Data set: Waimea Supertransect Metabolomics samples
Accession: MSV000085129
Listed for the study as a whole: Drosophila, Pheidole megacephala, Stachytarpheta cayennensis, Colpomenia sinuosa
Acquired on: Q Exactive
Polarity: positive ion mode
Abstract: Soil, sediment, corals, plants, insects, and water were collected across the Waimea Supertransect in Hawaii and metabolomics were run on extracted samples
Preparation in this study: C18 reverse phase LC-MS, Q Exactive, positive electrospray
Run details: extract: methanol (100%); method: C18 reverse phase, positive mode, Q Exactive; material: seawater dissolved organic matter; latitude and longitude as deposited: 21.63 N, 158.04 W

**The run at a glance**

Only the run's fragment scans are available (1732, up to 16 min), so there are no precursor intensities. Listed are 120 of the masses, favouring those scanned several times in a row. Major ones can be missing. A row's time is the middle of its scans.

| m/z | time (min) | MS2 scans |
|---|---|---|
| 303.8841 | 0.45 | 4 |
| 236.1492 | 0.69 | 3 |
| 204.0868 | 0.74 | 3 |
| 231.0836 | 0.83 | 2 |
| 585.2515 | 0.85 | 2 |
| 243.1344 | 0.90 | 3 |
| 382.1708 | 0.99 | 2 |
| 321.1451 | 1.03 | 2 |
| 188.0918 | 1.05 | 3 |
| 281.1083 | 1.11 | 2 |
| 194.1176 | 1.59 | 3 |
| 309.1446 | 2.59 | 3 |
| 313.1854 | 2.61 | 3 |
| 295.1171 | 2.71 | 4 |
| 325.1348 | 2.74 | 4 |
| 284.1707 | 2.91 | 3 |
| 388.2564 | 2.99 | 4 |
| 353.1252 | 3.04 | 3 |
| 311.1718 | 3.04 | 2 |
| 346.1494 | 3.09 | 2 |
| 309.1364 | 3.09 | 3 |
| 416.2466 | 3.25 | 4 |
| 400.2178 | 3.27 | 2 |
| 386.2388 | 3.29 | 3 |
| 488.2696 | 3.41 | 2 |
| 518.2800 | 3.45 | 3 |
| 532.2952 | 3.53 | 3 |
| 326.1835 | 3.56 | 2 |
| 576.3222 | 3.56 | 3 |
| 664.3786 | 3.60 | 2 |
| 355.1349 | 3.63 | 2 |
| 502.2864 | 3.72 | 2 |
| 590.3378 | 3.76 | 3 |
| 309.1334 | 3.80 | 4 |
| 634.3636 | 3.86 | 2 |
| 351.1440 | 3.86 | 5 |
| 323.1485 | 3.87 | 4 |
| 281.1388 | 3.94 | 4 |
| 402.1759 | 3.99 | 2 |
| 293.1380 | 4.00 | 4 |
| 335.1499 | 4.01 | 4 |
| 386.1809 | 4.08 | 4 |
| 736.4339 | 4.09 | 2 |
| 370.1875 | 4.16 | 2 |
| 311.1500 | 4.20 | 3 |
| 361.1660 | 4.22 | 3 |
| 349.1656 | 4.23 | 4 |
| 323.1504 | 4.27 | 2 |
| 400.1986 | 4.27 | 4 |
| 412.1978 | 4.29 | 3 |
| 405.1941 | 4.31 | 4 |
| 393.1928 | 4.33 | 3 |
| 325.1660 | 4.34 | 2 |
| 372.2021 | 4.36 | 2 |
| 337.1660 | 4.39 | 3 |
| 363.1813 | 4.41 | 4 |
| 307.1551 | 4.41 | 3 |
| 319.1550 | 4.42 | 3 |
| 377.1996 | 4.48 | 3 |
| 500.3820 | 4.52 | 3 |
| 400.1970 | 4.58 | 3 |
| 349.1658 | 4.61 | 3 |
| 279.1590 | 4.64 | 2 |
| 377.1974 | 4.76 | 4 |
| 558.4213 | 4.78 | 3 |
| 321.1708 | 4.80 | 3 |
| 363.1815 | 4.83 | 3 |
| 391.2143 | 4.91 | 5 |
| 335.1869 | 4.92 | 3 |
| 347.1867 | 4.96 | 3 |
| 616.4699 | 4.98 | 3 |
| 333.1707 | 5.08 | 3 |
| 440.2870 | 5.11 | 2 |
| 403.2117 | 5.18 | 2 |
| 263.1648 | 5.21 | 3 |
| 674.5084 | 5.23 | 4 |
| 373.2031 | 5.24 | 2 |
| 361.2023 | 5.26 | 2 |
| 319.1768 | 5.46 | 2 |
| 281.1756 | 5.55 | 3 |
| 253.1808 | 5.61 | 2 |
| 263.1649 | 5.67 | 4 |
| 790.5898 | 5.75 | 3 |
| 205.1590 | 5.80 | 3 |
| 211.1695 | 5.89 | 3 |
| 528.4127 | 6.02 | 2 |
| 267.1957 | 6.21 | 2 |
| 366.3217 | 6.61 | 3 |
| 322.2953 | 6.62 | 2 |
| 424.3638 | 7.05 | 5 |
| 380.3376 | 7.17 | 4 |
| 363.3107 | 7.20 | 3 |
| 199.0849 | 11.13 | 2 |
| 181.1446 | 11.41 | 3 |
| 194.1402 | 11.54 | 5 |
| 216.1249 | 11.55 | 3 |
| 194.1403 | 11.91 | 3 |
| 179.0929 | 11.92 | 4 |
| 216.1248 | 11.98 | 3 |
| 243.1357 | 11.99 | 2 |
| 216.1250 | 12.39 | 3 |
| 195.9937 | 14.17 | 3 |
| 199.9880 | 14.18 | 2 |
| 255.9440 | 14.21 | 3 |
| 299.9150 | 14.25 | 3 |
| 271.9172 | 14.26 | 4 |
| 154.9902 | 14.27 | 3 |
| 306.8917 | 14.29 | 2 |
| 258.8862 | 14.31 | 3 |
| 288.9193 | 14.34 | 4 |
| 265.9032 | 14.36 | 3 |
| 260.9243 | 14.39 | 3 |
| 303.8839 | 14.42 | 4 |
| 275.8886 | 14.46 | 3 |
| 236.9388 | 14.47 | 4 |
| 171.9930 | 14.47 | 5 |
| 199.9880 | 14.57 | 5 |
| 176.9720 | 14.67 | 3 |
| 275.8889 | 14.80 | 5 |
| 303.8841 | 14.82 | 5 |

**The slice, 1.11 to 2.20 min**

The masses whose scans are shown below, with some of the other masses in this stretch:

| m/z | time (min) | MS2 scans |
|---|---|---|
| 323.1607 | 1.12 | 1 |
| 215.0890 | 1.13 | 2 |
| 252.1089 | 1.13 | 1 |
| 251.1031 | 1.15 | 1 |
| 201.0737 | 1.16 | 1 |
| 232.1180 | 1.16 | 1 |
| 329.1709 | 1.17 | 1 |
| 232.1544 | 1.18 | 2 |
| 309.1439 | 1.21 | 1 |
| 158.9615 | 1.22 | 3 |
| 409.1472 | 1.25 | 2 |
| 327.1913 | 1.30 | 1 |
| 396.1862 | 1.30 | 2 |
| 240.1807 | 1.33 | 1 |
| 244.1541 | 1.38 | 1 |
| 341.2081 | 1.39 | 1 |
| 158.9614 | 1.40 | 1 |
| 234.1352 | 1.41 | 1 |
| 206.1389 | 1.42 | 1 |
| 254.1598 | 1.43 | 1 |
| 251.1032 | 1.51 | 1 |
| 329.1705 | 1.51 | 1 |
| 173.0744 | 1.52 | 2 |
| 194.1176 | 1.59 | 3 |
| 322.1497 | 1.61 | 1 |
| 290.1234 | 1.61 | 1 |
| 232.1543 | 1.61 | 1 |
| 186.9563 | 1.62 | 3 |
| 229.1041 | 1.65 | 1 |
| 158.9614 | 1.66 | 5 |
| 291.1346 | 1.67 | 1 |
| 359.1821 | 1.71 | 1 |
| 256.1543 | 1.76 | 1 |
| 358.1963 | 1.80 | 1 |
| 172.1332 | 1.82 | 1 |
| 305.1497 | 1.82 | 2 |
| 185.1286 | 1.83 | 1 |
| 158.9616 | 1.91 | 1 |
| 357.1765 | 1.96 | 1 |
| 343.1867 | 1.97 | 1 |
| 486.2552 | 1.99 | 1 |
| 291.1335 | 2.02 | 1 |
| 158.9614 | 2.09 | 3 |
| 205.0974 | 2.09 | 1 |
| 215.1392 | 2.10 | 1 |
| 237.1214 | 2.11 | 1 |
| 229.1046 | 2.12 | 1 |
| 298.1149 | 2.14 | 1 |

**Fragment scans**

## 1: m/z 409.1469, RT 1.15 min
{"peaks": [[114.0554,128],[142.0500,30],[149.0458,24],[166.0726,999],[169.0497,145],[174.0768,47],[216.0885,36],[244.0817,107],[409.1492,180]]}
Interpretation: Low-mass fragments fit 114.0554 C5H8NO2+.

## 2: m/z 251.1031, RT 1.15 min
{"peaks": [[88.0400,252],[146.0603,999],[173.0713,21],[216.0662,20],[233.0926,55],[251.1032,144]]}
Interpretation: Likely formula C12H14N2O4 ([M+H]+, ion C12H15N2O4+).
Fragment ions: 251.1032 precursor | 233.0926 C12H13N2O3+ (H2O lost) | 146.0603 C9H8NO+ | 88.0400 C3H6NO2+
Candidates for C12H14N2O4 [M+H]+, with the chance of each: COC(=O)C(N)CC1(O)C(=O)Nc2ccccc21 (in silico) (10%) | something else (90%)

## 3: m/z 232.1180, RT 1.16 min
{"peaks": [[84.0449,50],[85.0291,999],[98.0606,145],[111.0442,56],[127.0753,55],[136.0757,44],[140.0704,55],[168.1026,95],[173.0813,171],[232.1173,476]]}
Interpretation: Composition C10H18NO5+; not identified further.
Fragment ions: 232.1173 precursor | 173.0813 C8H13O4+ (C2H5NO lost) | 168.1026 C9H14NO2+ (CH2O2 + H2O lost) | 140.0704 C7H10NO2+ (C3H8O3 lost) | 136.0757 C8H10NO+ | 127.0753 C7H11O2+ | 111.0442 C6H7O2+ | 98.0606 C5H8NO+ | 85.0291 C4H5O2+ | 84.0449 C4H6NO+

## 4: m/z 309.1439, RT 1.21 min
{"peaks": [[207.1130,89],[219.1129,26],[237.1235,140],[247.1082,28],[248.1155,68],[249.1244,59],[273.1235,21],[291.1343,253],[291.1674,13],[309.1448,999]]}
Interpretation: Ion formula probably C15H21N2O5+.
Fragment ions: 309.1448 precursor | 291.1343 C15H19N2O4+ (H2O lost) | 273.1235 C15H17N2O3+ (2 H2O lost) | 249.1244 C13H17N2O3+ (C2H4O2 lost) | 248.1155 C13H16N2O3+• | 247.1082 C13H15N2O3+ (C2H6O2 lost) | 237.1235 C12H17N2O3+ (C3H4O2 lost) | 219.1129 C12H15N2O2+ (C3H6O3 lost) | 207.1130 C11H15N2O2+

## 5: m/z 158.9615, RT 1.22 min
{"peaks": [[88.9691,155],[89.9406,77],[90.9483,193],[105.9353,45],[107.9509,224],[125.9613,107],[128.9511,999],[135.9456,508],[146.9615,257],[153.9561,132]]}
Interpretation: Likely salt cluster ion.

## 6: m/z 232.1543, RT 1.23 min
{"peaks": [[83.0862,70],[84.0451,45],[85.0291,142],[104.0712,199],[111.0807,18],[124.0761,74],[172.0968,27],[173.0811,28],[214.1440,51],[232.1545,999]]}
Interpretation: Composition C11H22NO4+; not identified further.
Fragment ions: 232.1545 precursor | 214.1440 C11H20NO3+ (H2O lost) | 173.0811 C8H13O4+ (C3H9N lost) | 172.0968 C8H14NO3+ (C3H8O lost) | 124.0761 C7H10NO+ | 111.0807 C7H11O+ | 104.0712 C4H10NO2+ | 85.0291 C4H5O2+ | 84.0451 C4H6NO+ | 83.0862 C6H11+

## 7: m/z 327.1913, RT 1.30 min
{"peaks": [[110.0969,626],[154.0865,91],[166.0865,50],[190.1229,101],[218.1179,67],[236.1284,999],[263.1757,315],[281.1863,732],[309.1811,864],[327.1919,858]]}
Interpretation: Likely formula C16H26N2O5 ([M+H]+, ion C16H27N2O5+).
Fragment ions: 327.1919 precursor | 309.1811 C16H25N2O4+ (H2O lost) | 281.1863 C15H25N2O3+ (CH2O2 lost) | 263.1757 C15H23N2O2+ (CH2O2 + H2O lost) | 236.1284 C13H18NO3+ (C3H9NO2 lost) | 218.1179 C13H16NO2+ | 190.1229 C12H16NO+ | 166.0865 C9H12NO2+ | 154.0865 C8H12NO2+ | 110.0969 C7H12N+

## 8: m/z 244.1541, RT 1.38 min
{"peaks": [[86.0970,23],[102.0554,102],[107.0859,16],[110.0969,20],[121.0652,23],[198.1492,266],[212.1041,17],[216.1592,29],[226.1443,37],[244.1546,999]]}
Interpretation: Composition C12H22NO4+; not identified further. Likely class: Carboxylic acids and derivatives.
Fragment ions: 244.1546 precursor | 226.1443 C12H20NO3+ (H2O lost) | 216.1592 C11H22NO3+ (CO lost) | 198.1492 C11H20NO2+ (CH2O2 lost) | 121.0652 C8H9O+ | 110.0969 C7H12N+ | 107.0859 C8H11+ | 102.0554 C4H8NO2+ | 86.0970 C5H12N+

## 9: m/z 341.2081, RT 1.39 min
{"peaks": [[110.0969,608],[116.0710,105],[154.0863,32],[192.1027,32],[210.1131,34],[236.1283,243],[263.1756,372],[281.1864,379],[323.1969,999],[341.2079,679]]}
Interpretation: Tentative formulas, best first: C17H29N2O5+ 0.88. If right, neutral C17H28N2O5, [M+H]+. Under C17H29N2O5+: assigned ions: 323.1969 C17H27N2O4+, 281.1864 C15H25N2O3+, 263.1756 C15H23N2O2+, 236.1283 C13H18NO3+, 116.0710 C5H10NO2+, 110.0969 C7H12N+.

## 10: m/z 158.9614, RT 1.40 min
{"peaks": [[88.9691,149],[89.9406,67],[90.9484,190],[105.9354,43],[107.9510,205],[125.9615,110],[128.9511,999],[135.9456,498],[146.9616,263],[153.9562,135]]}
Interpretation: Likely salt cluster ion.

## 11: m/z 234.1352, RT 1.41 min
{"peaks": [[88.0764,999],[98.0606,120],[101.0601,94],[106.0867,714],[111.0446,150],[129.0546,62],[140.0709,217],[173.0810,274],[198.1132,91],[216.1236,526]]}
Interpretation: Likely formula C10H19NO5 ([M+H]+, ion C10H20NO5+).
Fragment ions: 216.1236 C10H18NO4+ (H2O lost) | 198.1132 C10H16NO3+ (2 H2O lost) | 173.0810 C8H13O4+ (C2H7NO lost) | 140.0709 C7H10NO2+ | 129.0546 C6H9O3+ | 111.0446 C6H7O2+ | 106.0867 C4H12NO2+ | 101.0601 C5H9O2+ | 98.0606 C5H8NO+ | 88.0764 C4H10NO+
Candidates for C10H19NO5 [M+H]+, with the chance of each: O=C(O)CCCCC(=O)OCCNCCO (in silico) (8%) | 6-[bis(2-hydroxyethyl)amino]-6-oxohexanoic acid, O=C(O)CCCCC(=O)N(CCO)CCO (in silico) (4%) | something else (88%)

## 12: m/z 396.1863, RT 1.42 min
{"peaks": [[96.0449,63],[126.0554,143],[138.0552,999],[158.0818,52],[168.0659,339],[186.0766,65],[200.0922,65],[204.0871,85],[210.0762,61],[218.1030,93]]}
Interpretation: Likely formula C16H29NO10 ([M+H]+, ion C16H30NO10+).
Fragment ions: 218.1030 C9H16NO5+ | 210.0762 C10H12NO4+ | 204.0871 C8H14NO5+ | 200.0922 C9H14NO4+ | 186.0766 C8H12NO4+ | 168.0659 C8H10NO3+ | 158.0818 C7H12NO3+ | 138.0552 C7H8NO2+ | 126.0554 C6H8NO2+ | 96.0449 C5H6NO+

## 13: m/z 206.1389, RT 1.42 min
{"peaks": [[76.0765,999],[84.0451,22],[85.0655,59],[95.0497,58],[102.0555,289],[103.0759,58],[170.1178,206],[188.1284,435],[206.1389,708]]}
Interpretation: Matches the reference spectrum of Dexpanthenol. Formula C9H19NO4, ion [M+H]+, structure CC(C)(CO)C(O)C(=O)NCCCO.
Fragment ions: 206.1389 precursor | 188.1284 C9H18NO3+ (H2O lost) | 170.1178 C9H16NO2+ (2 H2O lost) | 103.0759 C5H11O2+ (*C(O)C(C)(C)CO) | 102.0555 C4H8NO2+ (*C(=O)NCCCO) | 95.0497 C6H7O+ | 85.0655 C5H9O+ | 84.0451 C4H6NO+ | 76.0765 C3H10NO+

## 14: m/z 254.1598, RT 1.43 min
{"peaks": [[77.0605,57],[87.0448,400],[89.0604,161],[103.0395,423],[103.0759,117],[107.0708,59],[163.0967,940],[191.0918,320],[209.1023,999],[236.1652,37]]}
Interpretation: Composition C10H24NO6+; not identified further.
Fragment ions: 209.1023 C8H17O6+ (C2H7N lost) | 191.0918 C8H15O5+ | 163.0967 C7H15O4+ (C3H9NO2 lost) | 107.0708 C4H11O3+ | 103.0759 C5H11O2+ | 103.0395 C4H7O3+ | 89.0604 C4H9O2+ | 87.0448 C4H7O2+ | 77.0605 C3H9O2+

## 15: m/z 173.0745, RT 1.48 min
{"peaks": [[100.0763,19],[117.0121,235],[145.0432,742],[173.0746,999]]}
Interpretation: Likely formula C7H12N2OS ([M+H]+, ion C7H13N2OS+).
Fragment ions: 173.0746 precursor | 145.0432 C5H9N2OS+ (C2H4 lost) | 117.0121 C3H5N2OS+ (C4H8 lost)
Candidates for C7H12N2OS [M+H]+, with the chance of each: 3-ethyl-2-ethylimino-1,3-thiazolidin-4-one, CCN=C1SCC(=O)N1CC (13%) | 1,3-diethyl-2-sulfanylideneimidazolidin-4-one, CCN1CC(=O)N(CC)C1=S (9%) | something else (78%)

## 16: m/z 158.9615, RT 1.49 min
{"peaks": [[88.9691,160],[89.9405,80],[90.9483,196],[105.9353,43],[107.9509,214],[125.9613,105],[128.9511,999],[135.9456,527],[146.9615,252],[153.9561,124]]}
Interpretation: Likely salt cluster ion.

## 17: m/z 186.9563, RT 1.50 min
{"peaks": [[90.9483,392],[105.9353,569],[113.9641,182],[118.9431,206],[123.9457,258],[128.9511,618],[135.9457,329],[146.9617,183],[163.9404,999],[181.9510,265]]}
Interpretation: Likely inorganic or metal-containing ion.

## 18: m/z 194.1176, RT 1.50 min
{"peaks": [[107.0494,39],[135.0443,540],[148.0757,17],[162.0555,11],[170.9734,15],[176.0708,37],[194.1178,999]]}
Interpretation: Composition C11H16NO2+; not identified further.
Fragment ions: 194.1178 precursor | 135.0443 C8H7O2+ (C3H9N lost) | 107.0494 C7H7O+ (C4H9NO lost)

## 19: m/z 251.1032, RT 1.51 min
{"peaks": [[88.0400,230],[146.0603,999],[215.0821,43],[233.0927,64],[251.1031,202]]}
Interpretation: Likely formula C12H14N2O4 ([M+H]+, ion C12H15N2O4+).
Fragment ions: 251.1031 precursor | 233.0927 C12H13N2O3+ (H2O lost) | 215.0821 C12H11N2O2+ (2 H2O lost) | 146.0603 C9H8NO+ | 88.0400 C3H6NO2+
Candidates for C12H14N2O4 [M+H]+, with the chance of each: COC(=O)C(N)CC1(O)C(=O)Nc2ccccc21 (in silico) (10%) | something else (90%)

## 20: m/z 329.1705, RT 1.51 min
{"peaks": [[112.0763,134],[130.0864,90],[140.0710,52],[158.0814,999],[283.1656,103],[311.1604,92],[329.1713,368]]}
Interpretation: Likely formula C15H24N2O6 ([M+H]+, ion C15H25N2O6+). Likely class: Carboxylic acids and derivatives.
Fragment ions: 329.1713 precursor | 311.1604 C15H23N2O5+ (H2O lost) | 283.1656 C14H23N2O4+ (CH2O2 lost) | 158.0814 C7H12NO3+ | 140.0710 C7H10NO2+ | 130.0864 C6H12NO2+ | 112.0763 C6H10NO+

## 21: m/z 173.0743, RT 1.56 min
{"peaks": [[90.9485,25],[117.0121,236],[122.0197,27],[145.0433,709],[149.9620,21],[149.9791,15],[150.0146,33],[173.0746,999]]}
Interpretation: Likely formula C7H12N2OS ([M+H]+, ion C7H13N2OS+).
Fragment ions: 173.0746 precursor | 145.0433 C5H9N2OS+ (C2H4 lost) | 117.0121 C3H5N2OS+ (C4H8 lost)
Candidates for C7H12N2OS [M+H]+, with the chance of each: 3-ethyl-2-ethylimino-1,3-thiazolidin-4-one, CCN=C1SCC(=O)N1CC (13%) | 1,3-diethyl-2-sulfanylideneimidazolidin-4-one, CCN1CC(=O)N(CC)C1=S (9%) | something else (78%)

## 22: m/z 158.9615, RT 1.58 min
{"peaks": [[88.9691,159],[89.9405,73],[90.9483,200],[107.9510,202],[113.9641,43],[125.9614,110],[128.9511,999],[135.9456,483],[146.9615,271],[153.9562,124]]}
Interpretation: Likely salt cluster ion.

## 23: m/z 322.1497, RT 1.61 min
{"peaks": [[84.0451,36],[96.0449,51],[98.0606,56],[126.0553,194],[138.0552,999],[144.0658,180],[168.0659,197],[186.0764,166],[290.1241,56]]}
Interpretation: Likely formula C13H23NO8 ([M+H]+, ion C13H24NO8+). Likely class: Organooxygen compounds.
Fragment ions: 290.1241 C12H20NO7+ (CH4O lost) | 186.0764 C8H12NO4+ | 168.0659 C8H10NO3+ | 144.0658 C6H10NO3+ | 138.0552 C7H8NO2+ | 126.0553 C6H8NO2+ | 98.0606 C5H8NO+ | 96.0449 C5H6NO+

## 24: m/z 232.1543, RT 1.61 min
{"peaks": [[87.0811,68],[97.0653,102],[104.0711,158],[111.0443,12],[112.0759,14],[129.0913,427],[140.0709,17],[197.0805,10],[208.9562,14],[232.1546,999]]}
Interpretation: Composition C11H22NO4+; not identified further. Likely class: Carboxylic acids and derivatives.
Fragment ions: 232.1546 precursor | 129.0913 C7H13O2+ | 104.0711 C4H10NO2+ | 97.0653 C6H9O+ | 87.0811 C5H11O+

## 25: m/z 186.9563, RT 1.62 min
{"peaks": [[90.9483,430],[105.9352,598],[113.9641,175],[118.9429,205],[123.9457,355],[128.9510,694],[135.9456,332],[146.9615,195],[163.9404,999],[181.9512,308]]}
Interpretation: Likely inorganic or metal-containing ion.

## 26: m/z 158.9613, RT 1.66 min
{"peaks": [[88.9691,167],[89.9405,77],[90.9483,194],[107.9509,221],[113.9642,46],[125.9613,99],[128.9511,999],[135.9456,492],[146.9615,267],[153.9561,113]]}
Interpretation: Likely salt cluster ion.

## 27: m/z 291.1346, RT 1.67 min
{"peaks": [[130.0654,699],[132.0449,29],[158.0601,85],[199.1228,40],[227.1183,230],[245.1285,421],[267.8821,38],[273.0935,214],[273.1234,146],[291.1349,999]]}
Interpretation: Likely formula C15H18N2O4 ([M+H]+, ion C15H19N2O4+).
Fragment ions: 291.1349 precursor | 273.1234 C15H17N2O3+ (H2O lost) | 245.1285 C14H17N2O2+ (CH2O2 lost) | 227.1183 C14H15N2O+ (CH2O2 + H2O lost) | 199.1228 C13H15N2+ (C2H4O4 lost) | 158.0601 C10H8NO+ | 132.0449 C8H6NO+ | 130.0654 C9H8N+

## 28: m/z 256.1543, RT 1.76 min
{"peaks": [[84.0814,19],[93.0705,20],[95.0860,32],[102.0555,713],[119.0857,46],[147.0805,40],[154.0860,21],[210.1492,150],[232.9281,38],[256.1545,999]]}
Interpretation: Composition C13H22NO4+; not identified further.
Fragment ions: 256.1545 precursor | 210.1492 C12H20NO2+ (CH2O2 lost) | 147.0805 C10H11O+ | 119.0857 C9H11+ | 102.0555 C4H8NO2+ | 95.0860 C7H11+

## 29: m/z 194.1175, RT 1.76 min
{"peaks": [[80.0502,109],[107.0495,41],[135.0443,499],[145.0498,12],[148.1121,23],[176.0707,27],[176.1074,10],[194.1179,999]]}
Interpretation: Likely formula C11H15NO2 ([M+H]+, ion C11H16NO2+).
Fragment ions: 194.1179 precursor | 148.1121 C10H14N+ (CH2O2 lost) | 135.0443 C8H7O2+ (C3H9N lost) | 107.0495 C7H7O+ (C4H9NO lost) | 80.0502 C5H6N+
Candidates for C11H15NO2 [M+H]+, with the chance of each: 2-phenyl-2-(propylamino)acetic acid, CCCNC(C(=O)O)c1ccccc1 (13%) | 2-phenyl-2-(trimethylazaniumyl)acetate, C[N+](C)(C)C(C(=O)[O-])c1ccccc1 (7%) | something else (80%)

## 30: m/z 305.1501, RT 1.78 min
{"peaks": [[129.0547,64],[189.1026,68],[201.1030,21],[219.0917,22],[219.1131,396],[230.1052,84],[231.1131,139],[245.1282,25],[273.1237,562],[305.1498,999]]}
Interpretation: Formula C16H20N2O4 ([M+H]+), rings plus double bonds: 8. No structure assigned.
Fragment ions: 305.1498 precursor | 273.1237 C15H17N2O3+ (CH4O lost) | 245.1282 C14H17N2O2+ (C2H4O2 lost) | 231.1131 C13H15N2O2+ (C3H6O2 lost) | 230.1052 C13H14N2O2+• | 219.1131 C12H15N2O2+ (C4H6O2 lost) | 189.1026 C11H13N2O+ | 129.0547 C6H9O3+

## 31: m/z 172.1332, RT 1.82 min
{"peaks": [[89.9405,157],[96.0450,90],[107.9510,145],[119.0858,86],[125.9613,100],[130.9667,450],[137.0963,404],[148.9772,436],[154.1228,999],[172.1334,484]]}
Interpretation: [M+H]+ of C9H17NO2, probably gabapentin, NCC1(CC(=O)O)CCCCC1. Likely class: Carboxylic acids and derivatives.
Fragment ions: 172.1334 precursor | 154.1228 C9H16NO+ (H2O lost) | 137.0963 C9H13O+ (H2O + NH3 lost) | 119.0858 C9H11+ (2 H2O + NH3 lost)
Candidates for C9H17NO2 [M+H]+, with the chance of each: gabapentin, NCC1(CC(=O)O)CCCCC1 (78%) | something else (22%)

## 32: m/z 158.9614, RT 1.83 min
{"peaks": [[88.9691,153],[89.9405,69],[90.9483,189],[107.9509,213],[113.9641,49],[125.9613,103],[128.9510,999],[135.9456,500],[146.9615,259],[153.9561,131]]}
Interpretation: Likely salt cluster ion.

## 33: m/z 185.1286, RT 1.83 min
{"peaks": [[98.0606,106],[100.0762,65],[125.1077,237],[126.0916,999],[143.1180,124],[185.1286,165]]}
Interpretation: Composition C9H17N2O2+; not identified further. Likely class: Pyrrolidines.
Fragment ions: 185.1286 precursor | 143.1180 C7H15N2O+ (C2H2O lost) | 126.0916 C7H12NO+ (C2H5NO lost) | 125.1077 C7H13N2+ (C2H4O2 lost) | 100.0762 C5H10NO+ (C4H7NO lost) | 98.0606 C5H8NO+ (C4H9NO lost)

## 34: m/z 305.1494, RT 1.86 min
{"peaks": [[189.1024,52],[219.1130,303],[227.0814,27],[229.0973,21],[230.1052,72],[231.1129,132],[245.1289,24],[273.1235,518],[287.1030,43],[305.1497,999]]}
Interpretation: Tentative formulas, best first: C16H21N2O4+ 0.81; C12H27NaO5P+ 0.10. If right, neutral C16H20N2O4, [M+H]+. Under C16H21N2O4+: assigned product ions: 273.1235 C15H17N2O3+, 245.1289 C14H17N2O2+, 231.1129 C13H15N2O2+, 229.0973 C13H13N2O2+, 227.0814 C13H11N2O2+, 219.1130 C12H15N2O2+, 189.1024 C11H13N2O+. Losses from the precursor: CH4O to 273.1235.

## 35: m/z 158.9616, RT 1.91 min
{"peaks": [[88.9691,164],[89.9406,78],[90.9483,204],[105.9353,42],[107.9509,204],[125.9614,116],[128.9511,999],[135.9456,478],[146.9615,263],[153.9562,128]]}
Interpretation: Likely salt cluster ion.

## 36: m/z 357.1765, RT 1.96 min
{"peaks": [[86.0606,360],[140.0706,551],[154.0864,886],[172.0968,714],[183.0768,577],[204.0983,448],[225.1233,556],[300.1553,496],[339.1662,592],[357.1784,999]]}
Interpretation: Likely formula C15H24N4O6 ([M+H]+, ion C15H25N4O6+).
Fragment ions: 357.1784 precursor | 339.1662 C15H23N4O5+ (H2O lost) | 300.1553 C13H22N3O5+ (C2H3NO lost) | 225.1233 C11H17N2O3+ | 204.0983 C7H14N3O4+ | 183.0768 C8H11N2O3+ | 172.0968 C8H14NO3+ | 154.0864 C8H12NO2+ | 140.0706 C7H10NO2+ | 86.0606 C4H8NO+

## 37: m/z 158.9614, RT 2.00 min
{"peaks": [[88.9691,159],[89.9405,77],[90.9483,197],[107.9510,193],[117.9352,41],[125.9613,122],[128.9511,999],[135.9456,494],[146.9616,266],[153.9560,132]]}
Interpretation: Likely salt cluster ion.

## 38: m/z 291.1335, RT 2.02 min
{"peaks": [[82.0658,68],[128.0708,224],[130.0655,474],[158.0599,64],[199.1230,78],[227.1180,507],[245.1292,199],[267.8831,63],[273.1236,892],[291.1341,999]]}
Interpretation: Likely formula C15H18N2O4 ([M+H]+, ion C15H19N2O4+).
Fragment ions: 291.1341 precursor | 273.1236 C15H17N2O3+ (H2O lost) | 245.1292 C14H17N2O2+ (CH2O2 lost) | 227.1180 C14H15N2O+ (CH2O2 + H2O lost) | 199.1230 C13H15N2+ (C2H4O4 lost) | 158.0599 C10H8NO+ | 130.0655 C9H8N+ | 128.0708 C6H10NO2+ | 82.0658 C5H8N+

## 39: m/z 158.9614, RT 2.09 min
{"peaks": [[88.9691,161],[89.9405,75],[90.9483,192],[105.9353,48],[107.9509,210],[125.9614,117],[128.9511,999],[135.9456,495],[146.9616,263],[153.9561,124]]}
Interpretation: Likely salt cluster ion.

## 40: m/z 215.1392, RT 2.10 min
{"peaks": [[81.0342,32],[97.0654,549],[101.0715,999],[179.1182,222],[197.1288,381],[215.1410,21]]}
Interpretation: Likely formula C10H18N2O3 ([M+H]+, ion C10H19N2O3+). Likely class: Carboxylic acids and derivatives.
Fragment ions: 215.1410 precursor | 197.1288 C10H17N2O2+ (H2O lost) | 179.1182 C10H15N2O+ (2 H2O lost) | 101.0715 C4H9N2O+ | 97.0654 C6H9O+
Candidates for C10H18N2O3 [M+H]+, with the chance of each: CCCC=CC(=O)NC(CCN)C(=O)O (in silico) (18%) | something else (82%)

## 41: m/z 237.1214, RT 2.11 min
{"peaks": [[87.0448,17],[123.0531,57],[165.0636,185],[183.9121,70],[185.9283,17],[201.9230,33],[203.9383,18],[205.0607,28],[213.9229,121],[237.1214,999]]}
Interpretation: Elutes with scan 40, and the two masses fit one molecule, C10H18N2O3, as [M+H]+ there and [M+Na]+ here. That would make the ion C10H18N2NaO3+.

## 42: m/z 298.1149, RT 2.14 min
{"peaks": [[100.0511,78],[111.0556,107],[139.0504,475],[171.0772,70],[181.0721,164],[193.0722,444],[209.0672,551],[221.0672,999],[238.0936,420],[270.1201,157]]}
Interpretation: Composition C11H16N5O5+; not identified further.
Fragment ions: 270.1201 C10H16N5O4+ (CO lost) | 238.0936 C9H12N5O3+ (C2H4O2 lost) | 221.0672 C9H9N4O3+ (C2H7NO2 lost) | 209.0672 C8H9N4O3+ (C3H7NO2 lost) | 193.0722 C8H9N4O2+ | 181.0721 C7H9N4O2+ | 171.0772 C7H11N2O3+ | 139.0504 C6H7N2O2+ | 111.0556 C5H7N2O+ | 100.0511 C3H6N3O+

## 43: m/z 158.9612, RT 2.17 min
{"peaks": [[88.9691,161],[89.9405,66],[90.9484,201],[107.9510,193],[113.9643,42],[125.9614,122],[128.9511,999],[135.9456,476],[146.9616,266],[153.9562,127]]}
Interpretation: Likely inorganic or metal-containing ion.

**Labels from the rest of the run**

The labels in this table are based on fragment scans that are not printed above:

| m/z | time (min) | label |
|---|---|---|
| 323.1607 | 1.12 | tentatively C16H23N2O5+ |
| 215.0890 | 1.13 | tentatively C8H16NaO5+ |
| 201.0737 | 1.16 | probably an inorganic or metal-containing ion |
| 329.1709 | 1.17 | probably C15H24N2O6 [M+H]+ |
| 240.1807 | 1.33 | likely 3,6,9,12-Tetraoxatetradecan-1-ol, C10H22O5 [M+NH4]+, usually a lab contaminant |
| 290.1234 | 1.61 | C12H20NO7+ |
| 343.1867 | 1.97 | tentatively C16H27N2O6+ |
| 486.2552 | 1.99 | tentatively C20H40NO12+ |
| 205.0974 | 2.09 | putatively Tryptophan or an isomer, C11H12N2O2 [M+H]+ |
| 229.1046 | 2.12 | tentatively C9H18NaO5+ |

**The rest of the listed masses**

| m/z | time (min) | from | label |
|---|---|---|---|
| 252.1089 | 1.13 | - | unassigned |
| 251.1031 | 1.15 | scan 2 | probably C12H14N2O4 [M+H]+ |
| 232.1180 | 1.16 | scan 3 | C10H18NO5+ |
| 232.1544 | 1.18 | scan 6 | C11H22NO4+ |
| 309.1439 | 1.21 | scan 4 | tentatively C15H21N2O5+ |
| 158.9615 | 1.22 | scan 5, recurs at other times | probably a salt cluster ion (perhaps background, or a peak's tail) |
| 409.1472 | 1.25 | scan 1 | unassigned |
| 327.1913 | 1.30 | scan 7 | probably C16H26N2O5 [M+H]+ |
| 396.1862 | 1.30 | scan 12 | probably C16H29NO10 [M+H]+ |
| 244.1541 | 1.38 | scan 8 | C12H22NO4+ |
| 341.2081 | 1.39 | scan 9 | unassigned |
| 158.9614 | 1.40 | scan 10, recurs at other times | probably a salt cluster ion (perhaps background, or a peak's tail) |
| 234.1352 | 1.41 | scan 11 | probably C10H19NO5 [M+H]+ |
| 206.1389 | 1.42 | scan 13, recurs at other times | putatively Dexpanthenol, C9H19NO4 [M+H]+ (perhaps background, or a peak's tail) |
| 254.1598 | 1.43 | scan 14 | C10H24NO6+ |
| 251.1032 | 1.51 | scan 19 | probably C12H14N2O4 [M+H]+ |
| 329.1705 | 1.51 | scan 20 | probably C15H24N2O6 [M+H]+ |
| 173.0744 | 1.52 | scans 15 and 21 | probably C7H12N2OS [M+H]+ |
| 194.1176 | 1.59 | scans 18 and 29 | probably C11H15NO2 [M+H]+ |
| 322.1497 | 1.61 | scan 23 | probably C13H23NO8 [M+H]+ |
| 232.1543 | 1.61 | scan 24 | C11H22NO4+ |
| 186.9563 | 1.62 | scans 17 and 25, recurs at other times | probably an inorganic or metal-containing ion (perhaps background, or a peak's tail) |
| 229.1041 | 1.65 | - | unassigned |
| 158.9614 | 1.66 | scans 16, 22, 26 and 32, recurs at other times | probably a salt cluster ion (perhaps background, or a peak's tail) |
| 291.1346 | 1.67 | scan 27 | probably C15H18N2O4 [M+H]+ |
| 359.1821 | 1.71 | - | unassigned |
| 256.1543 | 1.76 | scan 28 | C13H22NO4+ |
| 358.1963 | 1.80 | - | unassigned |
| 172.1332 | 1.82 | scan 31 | likely gabapentin, C9H17NO2 [M+H]+ |
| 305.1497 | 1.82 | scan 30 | probably C16H20N2O4 [M+H]+ |
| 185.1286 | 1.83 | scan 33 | C9H17N2O2+ |
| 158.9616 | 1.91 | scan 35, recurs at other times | probably a salt cluster ion (perhaps background, or a peak's tail) |
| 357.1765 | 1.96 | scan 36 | probably C15H24N4O6 [M+H]+ |
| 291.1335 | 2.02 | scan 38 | probably C15H18N2O4 [M+H]+ |
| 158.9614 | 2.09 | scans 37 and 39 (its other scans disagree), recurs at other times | probably a salt cluster ion (perhaps background, or a peak's tail) |
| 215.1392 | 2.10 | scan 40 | probably C10H18N2O3 [M+H]+ |
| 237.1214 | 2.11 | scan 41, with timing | probably [M+Na]+ of the molecule that gives 215.1392 (C10H18N2O3) |
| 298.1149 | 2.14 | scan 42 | C11H16N5O5+ |

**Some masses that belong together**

- At 2.10 min, 2 masses probably come from one molecule, C10H18N2O3: 215.1392 [M+H]+ and 237.1214 [M+Na]+.